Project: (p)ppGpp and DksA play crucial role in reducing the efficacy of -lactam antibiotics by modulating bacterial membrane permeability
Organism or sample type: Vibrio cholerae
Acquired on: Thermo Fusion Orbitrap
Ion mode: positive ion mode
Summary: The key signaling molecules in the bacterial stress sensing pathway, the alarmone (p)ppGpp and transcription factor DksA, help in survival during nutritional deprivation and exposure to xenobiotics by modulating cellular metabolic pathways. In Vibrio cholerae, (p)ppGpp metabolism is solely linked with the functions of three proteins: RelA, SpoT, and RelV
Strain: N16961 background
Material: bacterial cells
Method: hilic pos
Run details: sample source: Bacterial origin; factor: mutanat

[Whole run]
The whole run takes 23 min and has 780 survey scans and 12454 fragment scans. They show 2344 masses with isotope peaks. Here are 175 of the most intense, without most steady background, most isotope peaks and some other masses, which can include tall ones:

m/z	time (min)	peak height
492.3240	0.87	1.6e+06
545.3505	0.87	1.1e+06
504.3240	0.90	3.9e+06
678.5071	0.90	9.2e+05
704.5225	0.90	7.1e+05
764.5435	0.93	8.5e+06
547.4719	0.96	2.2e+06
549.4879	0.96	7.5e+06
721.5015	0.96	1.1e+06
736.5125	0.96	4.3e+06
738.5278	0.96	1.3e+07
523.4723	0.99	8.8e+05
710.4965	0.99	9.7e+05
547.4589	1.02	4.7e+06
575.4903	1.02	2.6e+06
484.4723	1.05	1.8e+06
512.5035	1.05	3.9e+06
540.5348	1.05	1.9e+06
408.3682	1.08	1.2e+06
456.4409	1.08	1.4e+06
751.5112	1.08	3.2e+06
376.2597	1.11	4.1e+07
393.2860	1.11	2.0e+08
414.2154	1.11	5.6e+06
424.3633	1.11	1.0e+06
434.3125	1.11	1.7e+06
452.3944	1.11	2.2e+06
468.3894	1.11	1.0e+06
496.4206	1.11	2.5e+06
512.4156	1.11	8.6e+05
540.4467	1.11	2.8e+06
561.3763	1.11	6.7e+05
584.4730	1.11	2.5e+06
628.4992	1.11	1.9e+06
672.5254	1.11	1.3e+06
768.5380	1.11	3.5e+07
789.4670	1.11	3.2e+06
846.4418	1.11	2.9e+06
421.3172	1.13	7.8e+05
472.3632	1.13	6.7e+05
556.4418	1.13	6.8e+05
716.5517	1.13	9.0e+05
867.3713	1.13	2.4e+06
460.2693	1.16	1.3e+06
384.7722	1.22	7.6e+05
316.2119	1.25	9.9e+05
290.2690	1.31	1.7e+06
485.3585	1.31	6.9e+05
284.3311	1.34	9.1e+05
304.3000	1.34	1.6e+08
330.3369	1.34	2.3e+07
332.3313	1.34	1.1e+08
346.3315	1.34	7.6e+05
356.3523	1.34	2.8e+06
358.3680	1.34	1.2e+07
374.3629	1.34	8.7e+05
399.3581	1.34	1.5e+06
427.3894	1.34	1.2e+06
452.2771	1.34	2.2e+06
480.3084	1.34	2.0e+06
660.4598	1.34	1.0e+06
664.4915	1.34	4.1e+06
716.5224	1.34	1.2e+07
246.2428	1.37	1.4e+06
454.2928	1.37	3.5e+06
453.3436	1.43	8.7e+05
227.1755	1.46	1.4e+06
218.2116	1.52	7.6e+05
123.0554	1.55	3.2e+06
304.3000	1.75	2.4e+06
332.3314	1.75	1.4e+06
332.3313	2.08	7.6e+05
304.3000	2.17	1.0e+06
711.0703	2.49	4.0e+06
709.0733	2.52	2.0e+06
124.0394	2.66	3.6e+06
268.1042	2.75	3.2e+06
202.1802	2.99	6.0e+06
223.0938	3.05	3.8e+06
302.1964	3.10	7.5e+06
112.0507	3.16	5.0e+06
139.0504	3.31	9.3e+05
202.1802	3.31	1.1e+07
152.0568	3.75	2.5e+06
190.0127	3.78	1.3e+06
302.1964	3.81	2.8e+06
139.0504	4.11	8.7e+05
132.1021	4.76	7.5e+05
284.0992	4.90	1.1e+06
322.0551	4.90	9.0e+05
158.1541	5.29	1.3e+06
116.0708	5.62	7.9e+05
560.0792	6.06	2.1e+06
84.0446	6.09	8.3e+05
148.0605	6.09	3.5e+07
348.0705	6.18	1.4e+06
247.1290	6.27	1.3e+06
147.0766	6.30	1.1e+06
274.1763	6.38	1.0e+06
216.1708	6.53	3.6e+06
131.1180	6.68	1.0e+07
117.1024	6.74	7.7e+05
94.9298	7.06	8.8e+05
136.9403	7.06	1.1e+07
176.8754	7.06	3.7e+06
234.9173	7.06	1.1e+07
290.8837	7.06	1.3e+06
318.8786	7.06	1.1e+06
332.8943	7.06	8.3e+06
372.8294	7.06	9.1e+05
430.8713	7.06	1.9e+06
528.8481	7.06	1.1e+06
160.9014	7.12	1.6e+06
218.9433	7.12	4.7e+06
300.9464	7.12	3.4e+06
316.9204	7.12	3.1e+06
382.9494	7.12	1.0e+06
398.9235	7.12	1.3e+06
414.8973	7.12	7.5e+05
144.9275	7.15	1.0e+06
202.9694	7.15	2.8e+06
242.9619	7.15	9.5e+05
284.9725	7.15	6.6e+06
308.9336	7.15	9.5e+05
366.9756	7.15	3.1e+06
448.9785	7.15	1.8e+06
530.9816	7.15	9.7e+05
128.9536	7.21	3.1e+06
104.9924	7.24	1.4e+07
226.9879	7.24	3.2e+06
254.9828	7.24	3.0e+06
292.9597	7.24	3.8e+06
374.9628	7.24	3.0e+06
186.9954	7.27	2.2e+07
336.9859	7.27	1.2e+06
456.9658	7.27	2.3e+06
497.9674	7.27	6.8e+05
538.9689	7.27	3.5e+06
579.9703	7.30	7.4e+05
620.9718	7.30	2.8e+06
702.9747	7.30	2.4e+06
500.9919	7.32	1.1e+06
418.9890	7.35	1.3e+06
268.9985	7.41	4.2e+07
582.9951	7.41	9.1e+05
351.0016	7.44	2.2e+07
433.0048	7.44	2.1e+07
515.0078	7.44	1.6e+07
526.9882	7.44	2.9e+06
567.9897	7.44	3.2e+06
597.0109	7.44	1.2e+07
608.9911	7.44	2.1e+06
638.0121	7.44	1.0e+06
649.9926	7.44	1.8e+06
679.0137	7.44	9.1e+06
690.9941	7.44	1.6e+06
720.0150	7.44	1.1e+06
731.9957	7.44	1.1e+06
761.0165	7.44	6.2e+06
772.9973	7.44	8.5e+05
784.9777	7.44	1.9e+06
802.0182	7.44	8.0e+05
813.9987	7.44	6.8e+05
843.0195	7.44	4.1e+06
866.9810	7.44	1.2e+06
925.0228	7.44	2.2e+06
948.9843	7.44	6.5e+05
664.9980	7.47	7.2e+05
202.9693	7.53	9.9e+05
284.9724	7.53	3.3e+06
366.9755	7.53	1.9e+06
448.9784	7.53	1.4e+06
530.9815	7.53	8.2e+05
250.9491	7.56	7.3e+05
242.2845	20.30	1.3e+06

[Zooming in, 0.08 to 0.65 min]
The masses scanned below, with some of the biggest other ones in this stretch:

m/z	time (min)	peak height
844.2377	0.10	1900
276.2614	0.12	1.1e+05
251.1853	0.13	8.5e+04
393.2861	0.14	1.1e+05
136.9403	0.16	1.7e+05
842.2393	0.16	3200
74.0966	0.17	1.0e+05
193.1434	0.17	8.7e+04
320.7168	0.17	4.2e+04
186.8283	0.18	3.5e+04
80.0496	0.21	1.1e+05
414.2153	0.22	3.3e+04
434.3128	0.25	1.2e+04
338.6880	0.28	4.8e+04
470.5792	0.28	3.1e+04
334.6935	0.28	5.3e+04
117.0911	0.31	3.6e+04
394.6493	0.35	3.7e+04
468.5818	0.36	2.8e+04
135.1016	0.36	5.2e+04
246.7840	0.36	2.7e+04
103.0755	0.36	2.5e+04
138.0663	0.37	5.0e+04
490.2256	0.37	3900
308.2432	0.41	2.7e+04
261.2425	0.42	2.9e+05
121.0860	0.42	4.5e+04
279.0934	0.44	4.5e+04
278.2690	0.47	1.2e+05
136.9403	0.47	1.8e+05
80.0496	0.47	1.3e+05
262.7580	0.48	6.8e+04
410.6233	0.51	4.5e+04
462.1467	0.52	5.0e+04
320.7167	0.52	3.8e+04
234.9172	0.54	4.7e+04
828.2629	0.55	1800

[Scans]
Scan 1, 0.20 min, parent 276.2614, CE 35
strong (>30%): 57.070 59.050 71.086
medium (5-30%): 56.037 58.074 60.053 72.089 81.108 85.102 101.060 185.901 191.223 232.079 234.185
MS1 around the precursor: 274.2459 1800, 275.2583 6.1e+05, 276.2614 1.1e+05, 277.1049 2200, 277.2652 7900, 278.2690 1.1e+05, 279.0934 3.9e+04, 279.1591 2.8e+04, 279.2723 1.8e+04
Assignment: Likely formula C16H34O3 ([M+H]+, ion C16H35O3+). What was isolated is the M+1 isotope of that ion.

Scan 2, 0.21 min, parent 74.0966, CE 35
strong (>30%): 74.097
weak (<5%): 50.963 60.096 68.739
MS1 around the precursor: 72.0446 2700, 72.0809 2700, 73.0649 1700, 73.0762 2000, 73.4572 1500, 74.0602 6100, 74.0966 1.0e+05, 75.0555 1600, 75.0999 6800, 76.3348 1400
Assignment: Best ion formula, uncertain: C4H12N+. May be an in-source fragment.

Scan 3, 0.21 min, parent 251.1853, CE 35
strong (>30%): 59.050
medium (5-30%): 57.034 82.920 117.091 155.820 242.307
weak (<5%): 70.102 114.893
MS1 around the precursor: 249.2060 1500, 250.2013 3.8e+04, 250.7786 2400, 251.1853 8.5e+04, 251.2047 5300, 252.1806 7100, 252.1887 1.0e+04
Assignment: Tentatively Tetrapropylene glycol, CC(O)COC(C)COC(C)COC(C)CO or a related isomer (C12H26O5, [M+H]+). Class: Organooxygen compounds.
Chance of each structure for C12H26O5 [M+H]+:
Tetrapropylene glycol, CC(O)COC(C)COC(C)COC(C)CO (32%)
CC(O)COCC(C)OC(C)COCC(C)O (7%)
1-[2-[2-(2-hydroxypropoxy)propoxy]propoxy]propan-2-ol, CC(O)COCC(C)OCC(C)OCC(C)O (6%)
3-[3-[3-(3-hydroxypropoxy)propoxy]propoxy]propan-1-ol, OCCCOCCCOCCCOCCCO (4%)
other (51%)
Fragment ions:
m/z 57.034 C3H5O+
m/z 59.050 C3H7O+
m/z 117.091 C6H13O2+

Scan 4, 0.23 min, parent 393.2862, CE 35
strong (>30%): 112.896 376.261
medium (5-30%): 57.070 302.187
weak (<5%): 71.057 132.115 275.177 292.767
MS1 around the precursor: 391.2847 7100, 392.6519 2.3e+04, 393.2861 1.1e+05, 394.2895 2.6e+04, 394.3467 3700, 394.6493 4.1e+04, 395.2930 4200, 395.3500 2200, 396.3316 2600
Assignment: Tentatively CC(C)(C)C(=O)Nc1cc(NC(=O)C(C)(C)C)cc(NC(=O)C(C)(C)C)c1 or a related isomer (C21H33N3O3, [M+NH4]+). Class: Benzene and substituted derivatives.
Chance of each structure for C21H33N3O3 [M+NH4]+:
CC(C)(C)C(=O)Nc1cc(NC(=O)C(C)(C)C)cc(NC(=O)C(C)(C)C)c1 (36%)
other (64%)
Fragment ions:
m/z 57.070 C4H9+
m/z 376.261 C21H34N3O3+ loss of NH3

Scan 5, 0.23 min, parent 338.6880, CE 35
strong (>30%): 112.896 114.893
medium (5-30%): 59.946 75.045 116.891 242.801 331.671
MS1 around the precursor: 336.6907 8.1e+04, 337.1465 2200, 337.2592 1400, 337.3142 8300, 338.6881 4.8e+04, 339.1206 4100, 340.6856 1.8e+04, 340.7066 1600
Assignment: Reads as inorganic or metal-containing ion. This scan alone may not settle the call.

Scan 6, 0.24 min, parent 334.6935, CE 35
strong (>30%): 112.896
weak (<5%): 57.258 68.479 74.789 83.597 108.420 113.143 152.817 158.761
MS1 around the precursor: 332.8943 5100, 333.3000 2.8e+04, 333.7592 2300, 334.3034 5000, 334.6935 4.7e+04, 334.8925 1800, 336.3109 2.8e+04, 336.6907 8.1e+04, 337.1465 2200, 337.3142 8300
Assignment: Reads as inorganic or metal-containing ion. This scan alone may not settle the call.

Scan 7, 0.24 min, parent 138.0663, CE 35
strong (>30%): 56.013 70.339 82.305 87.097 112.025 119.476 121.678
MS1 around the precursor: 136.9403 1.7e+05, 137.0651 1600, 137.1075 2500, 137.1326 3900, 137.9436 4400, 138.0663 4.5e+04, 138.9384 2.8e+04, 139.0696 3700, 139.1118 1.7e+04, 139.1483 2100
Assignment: Ion formula C6H8N3O+; adduct and structure open. Much of the strong signal is not assigned to this ion.

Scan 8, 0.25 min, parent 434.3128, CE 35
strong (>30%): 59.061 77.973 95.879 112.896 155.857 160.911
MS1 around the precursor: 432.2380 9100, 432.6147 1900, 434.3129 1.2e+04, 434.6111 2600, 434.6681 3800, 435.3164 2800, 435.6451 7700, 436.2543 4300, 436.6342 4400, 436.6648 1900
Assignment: Best ion formula, uncertain: C23H40N5O3+. This ion alone may not settle the call. Much of the strong signal is not assigned to this ion.

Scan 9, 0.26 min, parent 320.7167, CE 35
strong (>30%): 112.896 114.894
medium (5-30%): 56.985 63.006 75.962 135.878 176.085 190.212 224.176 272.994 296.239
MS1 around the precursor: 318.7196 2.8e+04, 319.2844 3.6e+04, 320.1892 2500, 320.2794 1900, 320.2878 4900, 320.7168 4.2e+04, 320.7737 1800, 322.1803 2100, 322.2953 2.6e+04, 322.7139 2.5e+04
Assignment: Reads as inorganic or metal-containing ion.

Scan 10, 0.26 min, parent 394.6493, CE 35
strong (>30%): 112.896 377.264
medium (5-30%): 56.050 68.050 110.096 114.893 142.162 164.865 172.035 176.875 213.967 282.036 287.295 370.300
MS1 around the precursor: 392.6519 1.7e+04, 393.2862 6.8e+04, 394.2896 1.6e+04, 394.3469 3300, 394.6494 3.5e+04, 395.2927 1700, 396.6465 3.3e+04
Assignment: Reads as inorganic or metal-containing ion. This scan alone may not settle the call.

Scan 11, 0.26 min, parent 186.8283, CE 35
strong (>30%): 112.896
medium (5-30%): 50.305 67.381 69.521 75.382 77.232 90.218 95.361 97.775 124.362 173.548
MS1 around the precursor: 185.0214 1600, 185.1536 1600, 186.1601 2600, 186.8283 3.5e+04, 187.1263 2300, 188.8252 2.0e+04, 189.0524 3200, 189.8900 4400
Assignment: Reads as inorganic or metal-containing ion. This scan alone may not settle the call.

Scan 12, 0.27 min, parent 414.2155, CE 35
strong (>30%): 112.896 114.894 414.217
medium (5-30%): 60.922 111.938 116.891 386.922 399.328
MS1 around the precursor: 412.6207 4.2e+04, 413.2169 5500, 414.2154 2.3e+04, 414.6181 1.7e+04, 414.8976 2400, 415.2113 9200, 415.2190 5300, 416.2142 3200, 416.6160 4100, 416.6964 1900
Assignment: Best ion formula, uncertain: C21H33KN3O3+. This ion alone may not settle the call. Much of the strong signal is not assigned to this ion.

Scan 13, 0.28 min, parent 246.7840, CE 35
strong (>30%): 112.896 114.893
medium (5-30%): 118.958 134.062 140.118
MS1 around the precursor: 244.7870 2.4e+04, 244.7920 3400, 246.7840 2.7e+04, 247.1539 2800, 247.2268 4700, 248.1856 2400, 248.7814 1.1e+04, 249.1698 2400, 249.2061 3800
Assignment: Reads as inorganic or metal-containing ion.

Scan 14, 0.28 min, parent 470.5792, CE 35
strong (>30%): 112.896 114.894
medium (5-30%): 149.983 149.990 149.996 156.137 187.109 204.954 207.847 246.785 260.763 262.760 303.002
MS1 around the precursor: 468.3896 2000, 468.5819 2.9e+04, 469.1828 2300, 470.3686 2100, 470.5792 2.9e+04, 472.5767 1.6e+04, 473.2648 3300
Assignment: Reads as inorganic or metal-containing ion.

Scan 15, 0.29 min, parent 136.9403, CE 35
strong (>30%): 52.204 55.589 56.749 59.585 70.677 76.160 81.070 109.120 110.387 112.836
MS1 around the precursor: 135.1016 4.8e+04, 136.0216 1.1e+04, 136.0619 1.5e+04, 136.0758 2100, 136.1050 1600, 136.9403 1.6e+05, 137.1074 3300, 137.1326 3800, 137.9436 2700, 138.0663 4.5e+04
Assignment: Reads as inorganic or metal-containing ion. This scan alone may not settle the call.

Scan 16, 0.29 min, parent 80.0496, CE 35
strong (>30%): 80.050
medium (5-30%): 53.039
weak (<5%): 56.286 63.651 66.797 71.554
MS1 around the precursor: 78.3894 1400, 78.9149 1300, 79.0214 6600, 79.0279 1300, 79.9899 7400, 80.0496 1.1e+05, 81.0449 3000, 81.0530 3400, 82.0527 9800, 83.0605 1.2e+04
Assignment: Ion formula C5H6N+; adduct and structure open. This scan alone may not settle the call.
Fragment ions:
m/z 53.039 C4H5+ loss of HCN
m/z 80.050 C5H6N+ (precursor)

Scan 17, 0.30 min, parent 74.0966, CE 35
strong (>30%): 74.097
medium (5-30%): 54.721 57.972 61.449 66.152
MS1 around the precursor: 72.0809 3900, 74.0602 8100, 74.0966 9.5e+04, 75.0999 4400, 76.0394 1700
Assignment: Best ion formula, uncertain: C4H12N+. May be an in-source fragment.

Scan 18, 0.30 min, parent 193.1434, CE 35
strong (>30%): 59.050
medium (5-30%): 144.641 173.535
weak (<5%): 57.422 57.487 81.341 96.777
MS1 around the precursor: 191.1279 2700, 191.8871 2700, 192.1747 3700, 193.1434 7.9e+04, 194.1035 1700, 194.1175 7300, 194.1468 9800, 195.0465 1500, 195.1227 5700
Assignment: Likely formula C9H20O4 ([M+H]+, ion C9H21O4+). This scan alone may not settle the call.
Chance of each structure for C9H20O4 [M+H]+:
2-[2-(2-hydroxypropoxy)propoxy]propan-1-ol, CC(O)COC(C)COC(C)CO (12%)
3-[3-(3-hydroxypropoxy)propoxy]propan-1-ol, OCCCOCCCOCCCO (9%)
other (79%)
Fragment ions:
m/z 59.050 C3H7O+

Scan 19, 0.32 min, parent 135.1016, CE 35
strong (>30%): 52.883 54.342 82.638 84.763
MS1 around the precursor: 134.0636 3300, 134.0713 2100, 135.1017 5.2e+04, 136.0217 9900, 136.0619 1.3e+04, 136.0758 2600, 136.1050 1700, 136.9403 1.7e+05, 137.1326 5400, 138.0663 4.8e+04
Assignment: Ion formula C6H15O3+; adduct and structure open. This scan alone may not settle the call. Much of the strong signal is not assigned to this ion.

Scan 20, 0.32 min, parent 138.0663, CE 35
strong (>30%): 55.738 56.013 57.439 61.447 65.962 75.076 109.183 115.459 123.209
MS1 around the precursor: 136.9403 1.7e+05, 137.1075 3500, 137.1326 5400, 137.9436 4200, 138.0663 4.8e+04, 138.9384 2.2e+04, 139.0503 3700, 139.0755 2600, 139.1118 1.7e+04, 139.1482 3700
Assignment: Ion formula C6H8N3O+; adduct and structure open. Much of the strong signal is not assigned to this ion.

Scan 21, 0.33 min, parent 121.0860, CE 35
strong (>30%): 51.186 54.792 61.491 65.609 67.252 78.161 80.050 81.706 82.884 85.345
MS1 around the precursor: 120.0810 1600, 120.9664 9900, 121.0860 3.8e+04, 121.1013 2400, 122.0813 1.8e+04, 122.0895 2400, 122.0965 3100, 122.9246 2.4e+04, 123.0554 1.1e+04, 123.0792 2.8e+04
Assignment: Ion formula C5H13O3+; adduct and structure open. This scan alone may not settle the call. Much of the strong signal is not assigned to this ion.

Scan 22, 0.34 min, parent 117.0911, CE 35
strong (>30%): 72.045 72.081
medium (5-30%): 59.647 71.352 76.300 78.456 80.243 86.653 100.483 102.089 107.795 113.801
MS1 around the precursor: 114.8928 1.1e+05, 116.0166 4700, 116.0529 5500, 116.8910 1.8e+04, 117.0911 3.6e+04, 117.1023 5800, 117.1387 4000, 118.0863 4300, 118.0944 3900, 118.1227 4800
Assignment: Best ion formula, uncertain: C6H13O2+. May be an in-source fragment. Much of the strong signal is not assigned to this ion.

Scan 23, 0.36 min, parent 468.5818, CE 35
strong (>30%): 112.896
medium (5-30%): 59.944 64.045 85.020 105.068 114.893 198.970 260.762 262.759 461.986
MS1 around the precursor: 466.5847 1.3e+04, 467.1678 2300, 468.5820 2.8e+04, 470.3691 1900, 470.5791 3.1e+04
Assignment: Reads as inorganic or metal-containing ion.

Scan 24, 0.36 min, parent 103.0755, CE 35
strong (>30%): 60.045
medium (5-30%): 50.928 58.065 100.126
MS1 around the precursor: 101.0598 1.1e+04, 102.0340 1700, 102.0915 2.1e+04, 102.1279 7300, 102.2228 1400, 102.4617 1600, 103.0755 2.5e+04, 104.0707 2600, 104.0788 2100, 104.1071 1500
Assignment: Likely formula C5H10O2 ([M+H]+, ion C5H11O2+). Much of the strong signal is not assigned to this ion.

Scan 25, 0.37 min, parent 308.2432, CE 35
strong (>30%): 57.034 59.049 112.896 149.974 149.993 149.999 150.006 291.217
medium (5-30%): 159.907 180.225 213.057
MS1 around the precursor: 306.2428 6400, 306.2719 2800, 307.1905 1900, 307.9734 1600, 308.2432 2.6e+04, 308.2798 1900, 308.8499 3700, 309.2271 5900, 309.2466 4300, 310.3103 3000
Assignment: Best ion formula, uncertain: C15H34NO5+. Much of the strong signal is not assigned to this ion.

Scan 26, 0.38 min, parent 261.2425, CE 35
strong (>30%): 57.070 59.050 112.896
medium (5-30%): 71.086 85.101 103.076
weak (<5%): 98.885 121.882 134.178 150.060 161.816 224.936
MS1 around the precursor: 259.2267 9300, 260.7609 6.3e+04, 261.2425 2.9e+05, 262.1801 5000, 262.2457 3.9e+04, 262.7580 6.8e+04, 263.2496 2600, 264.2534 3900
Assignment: Likely formula C15H32O3 ([M+H]+, ion C15H33O3+).
Chance of each structure for C15H32O3 [M+H]+:
1-[2-(2-methoxyethoxy)ethoxy]decane, CCCCCCCCCCOCCOCCOC (45%)
other (55%)
Fragment ions:
m/z 57.070 C4H9+
m/z 59.050 C3H7O+
m/z 71.086 C5H11+
m/z 85.101 C6H13+
m/z 103.076 C5H11O2+

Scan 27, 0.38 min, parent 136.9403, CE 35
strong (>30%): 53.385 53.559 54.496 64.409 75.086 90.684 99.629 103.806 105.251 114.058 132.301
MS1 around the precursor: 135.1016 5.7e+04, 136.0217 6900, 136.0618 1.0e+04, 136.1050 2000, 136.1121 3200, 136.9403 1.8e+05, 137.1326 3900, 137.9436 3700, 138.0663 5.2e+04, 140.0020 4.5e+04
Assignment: Reads as inorganic or metal-containing ion. This scan alone may not settle the call.

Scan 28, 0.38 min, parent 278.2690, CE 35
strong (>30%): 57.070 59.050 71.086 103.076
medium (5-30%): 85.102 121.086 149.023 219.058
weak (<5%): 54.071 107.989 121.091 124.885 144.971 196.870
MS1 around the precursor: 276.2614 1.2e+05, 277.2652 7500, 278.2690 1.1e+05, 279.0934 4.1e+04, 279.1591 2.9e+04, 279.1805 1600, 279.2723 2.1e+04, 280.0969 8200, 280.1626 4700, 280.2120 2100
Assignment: Tentatively 1-[2-(2-methoxyethoxy)ethoxy]decane, CCCCCCCCCCOCCOCCOC or a related isomer (C15H32O3, [M+NH4]+).
Fragment ions:
m/z 57.070 C4H9+
m/z 59.050 C3H7O+
m/z 71.086 C5H11+
m/z 85.102 C6H13+
m/z 103.076 C5H11O2+
m/z 121.086 C5H13O3+

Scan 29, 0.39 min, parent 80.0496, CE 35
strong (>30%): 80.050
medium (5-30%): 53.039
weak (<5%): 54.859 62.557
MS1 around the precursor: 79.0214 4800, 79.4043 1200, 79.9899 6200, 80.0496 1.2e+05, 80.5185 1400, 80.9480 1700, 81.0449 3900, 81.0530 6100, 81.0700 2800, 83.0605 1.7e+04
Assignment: Ion formula C5H6N+; adduct and structure open. This scan alone may not settle the call.
Fragment ions:
m/z 53.039 C4H5+ loss of HCN
m/z 80.050 C5H6N+ (precursor)

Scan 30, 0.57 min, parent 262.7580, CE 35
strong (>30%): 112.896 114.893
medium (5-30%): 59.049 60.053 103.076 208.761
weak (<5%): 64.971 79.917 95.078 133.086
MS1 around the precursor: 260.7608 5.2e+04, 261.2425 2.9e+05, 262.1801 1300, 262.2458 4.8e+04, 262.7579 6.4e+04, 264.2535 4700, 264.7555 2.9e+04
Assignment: Unassigned.

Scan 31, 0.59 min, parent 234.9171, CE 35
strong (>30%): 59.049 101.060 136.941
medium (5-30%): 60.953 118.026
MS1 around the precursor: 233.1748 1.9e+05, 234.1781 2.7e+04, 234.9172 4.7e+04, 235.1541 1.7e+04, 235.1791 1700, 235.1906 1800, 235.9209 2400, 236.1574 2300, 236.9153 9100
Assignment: Mass differences fit H3PO4 to 136.941. The spectrum may be mixed.

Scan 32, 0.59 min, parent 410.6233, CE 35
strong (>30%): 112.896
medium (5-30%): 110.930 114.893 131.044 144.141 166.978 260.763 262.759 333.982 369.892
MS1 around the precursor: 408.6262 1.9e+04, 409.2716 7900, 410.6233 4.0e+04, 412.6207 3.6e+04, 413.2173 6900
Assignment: Reads as inorganic or metal-containing ion. This scan alone may not settle the call.

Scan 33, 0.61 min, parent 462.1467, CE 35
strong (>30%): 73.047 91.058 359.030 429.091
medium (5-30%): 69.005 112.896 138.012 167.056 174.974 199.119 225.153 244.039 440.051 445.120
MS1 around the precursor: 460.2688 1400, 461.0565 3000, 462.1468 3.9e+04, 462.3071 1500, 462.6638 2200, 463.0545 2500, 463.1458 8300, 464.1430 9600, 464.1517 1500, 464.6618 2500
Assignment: Reads as siloxane background ion.

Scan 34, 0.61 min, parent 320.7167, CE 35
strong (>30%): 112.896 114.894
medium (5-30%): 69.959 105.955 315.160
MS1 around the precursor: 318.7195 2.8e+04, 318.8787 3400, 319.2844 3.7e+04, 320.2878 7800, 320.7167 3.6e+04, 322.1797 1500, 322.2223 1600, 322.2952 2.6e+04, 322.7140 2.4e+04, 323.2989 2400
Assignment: Reads as inorganic or metal-containing ion. This scan alone may not settle the call.

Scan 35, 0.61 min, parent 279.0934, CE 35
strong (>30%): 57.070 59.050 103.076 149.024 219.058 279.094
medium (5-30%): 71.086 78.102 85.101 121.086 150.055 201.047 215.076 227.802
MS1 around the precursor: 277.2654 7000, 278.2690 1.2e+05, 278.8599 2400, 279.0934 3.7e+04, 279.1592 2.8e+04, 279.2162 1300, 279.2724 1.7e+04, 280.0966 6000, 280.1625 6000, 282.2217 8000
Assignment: Best ion formula, uncertain: C18H16OP+. The spectrum may be mixed.

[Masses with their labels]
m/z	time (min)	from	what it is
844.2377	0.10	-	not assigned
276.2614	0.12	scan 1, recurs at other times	perhaps an isotope peak of C16H35O3+ (perhaps background, or a peak's tail)
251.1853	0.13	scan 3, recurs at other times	tentatively Tetrapropylene glycol or an isomer, C12H26O5 [M+H]+, usually a lab contaminant (perhaps background, or a peak's tail)
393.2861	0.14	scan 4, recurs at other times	tentatively CC(C)(C)C(=O)Nc1cc(NC(=O)C(C)(C)C)cc(NC(=O)C(C)(C)C)c1 or an isomer, C21H33N3O3 [M+NH4]+, usually a lab contaminant (perhaps background, or a peak's tail)
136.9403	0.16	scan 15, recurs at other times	probably an inorganic or metal-containing ion (perhaps background, or a peak's tail)
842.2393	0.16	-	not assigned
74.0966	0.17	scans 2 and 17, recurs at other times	tentatively C4H12N+ (perhaps background, or a peak's tail)
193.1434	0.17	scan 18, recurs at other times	probably C9H20O4 [M+H]+ (perhaps background, or a peak's tail)
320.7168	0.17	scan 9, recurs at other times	probably an inorganic or metal-containing ion (perhaps background, or a peak's tail)
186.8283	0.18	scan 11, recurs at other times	probably an inorganic or metal-containing ion (perhaps background, or a peak's tail)
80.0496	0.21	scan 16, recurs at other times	probably C5H6N+ (perhaps background, or a peak's tail)
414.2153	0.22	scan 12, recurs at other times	tentatively C21H33KN3O3+ (the spectrum may be mixed) (perhaps background, or a peak's tail)
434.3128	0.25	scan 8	tentatively C23H40N5O3+ (the spectrum may be mixed)
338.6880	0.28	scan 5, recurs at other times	probably an inorganic or metal-containing ion (perhaps background, or a peak's tail)
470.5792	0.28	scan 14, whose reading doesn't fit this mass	not assigned
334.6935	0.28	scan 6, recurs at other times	probably an inorganic or metal-containing ion (perhaps background, or a peak's tail)
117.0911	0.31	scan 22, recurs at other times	tentatively C6H13O2+ (the spectrum may be mixed) (perhaps background, or a peak's tail)
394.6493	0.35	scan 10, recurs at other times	probably an inorganic or metal-containing ion (perhaps background, or a peak's tail)
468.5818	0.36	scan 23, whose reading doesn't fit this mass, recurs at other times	not assigned (perhaps background, or a peak's tail)
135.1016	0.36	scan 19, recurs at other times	probably C6H15O3+ (the spectrum may be mixed) (perhaps background, or a peak's tail)
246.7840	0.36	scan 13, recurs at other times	probably an inorganic or metal-containing ion (perhaps background, or a peak's tail)
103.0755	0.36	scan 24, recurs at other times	probably C5H10O2 [M+H]+ (the spectrum may be mixed) (perhaps background, or a peak's tail)
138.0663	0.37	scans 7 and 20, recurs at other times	probably C6H8N3O+ (the spectrum may be mixed) (perhaps background, or a peak's tail)
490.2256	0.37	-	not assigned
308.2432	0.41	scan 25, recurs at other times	tentatively C15H34NO5+ (the spectrum may be mixed) (perhaps background, or a peak's tail)
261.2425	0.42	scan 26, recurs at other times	probably C15H32O3 [M+H]+ (perhaps background, or a peak's tail)
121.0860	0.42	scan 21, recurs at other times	probably C5H13O3+ (the spectrum may be mixed) (perhaps background, or a peak's tail)
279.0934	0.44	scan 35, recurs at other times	tentatively C18H16OP+ (the spectrum may be mixed) (perhaps background, or a peak's tail)
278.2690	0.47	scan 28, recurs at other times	tentatively 1-[2-(2-methoxyethoxy)ethoxy]decane or an isomer, C15H32O3 [M+NH4]+, usually a lab contaminant (perhaps background, or a peak's tail)
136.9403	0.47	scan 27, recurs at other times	probably an inorganic or metal-containing ion (perhaps background, or a peak's tail)
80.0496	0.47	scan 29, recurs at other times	probably C5H6N+ (perhaps background, or a peak's tail)
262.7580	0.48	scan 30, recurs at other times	not assigned (perhaps background, or a peak's tail)
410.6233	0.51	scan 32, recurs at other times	probably an inorganic or metal-containing ion (perhaps background, or a peak's tail)
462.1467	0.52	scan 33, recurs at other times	probably a siloxane background ion (perhaps background, or a peak's tail)
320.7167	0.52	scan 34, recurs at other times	probably an inorganic or metal-containing ion (perhaps background, or a peak's tail)
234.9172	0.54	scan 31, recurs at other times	not assigned (perhaps background, or a peak's tail)
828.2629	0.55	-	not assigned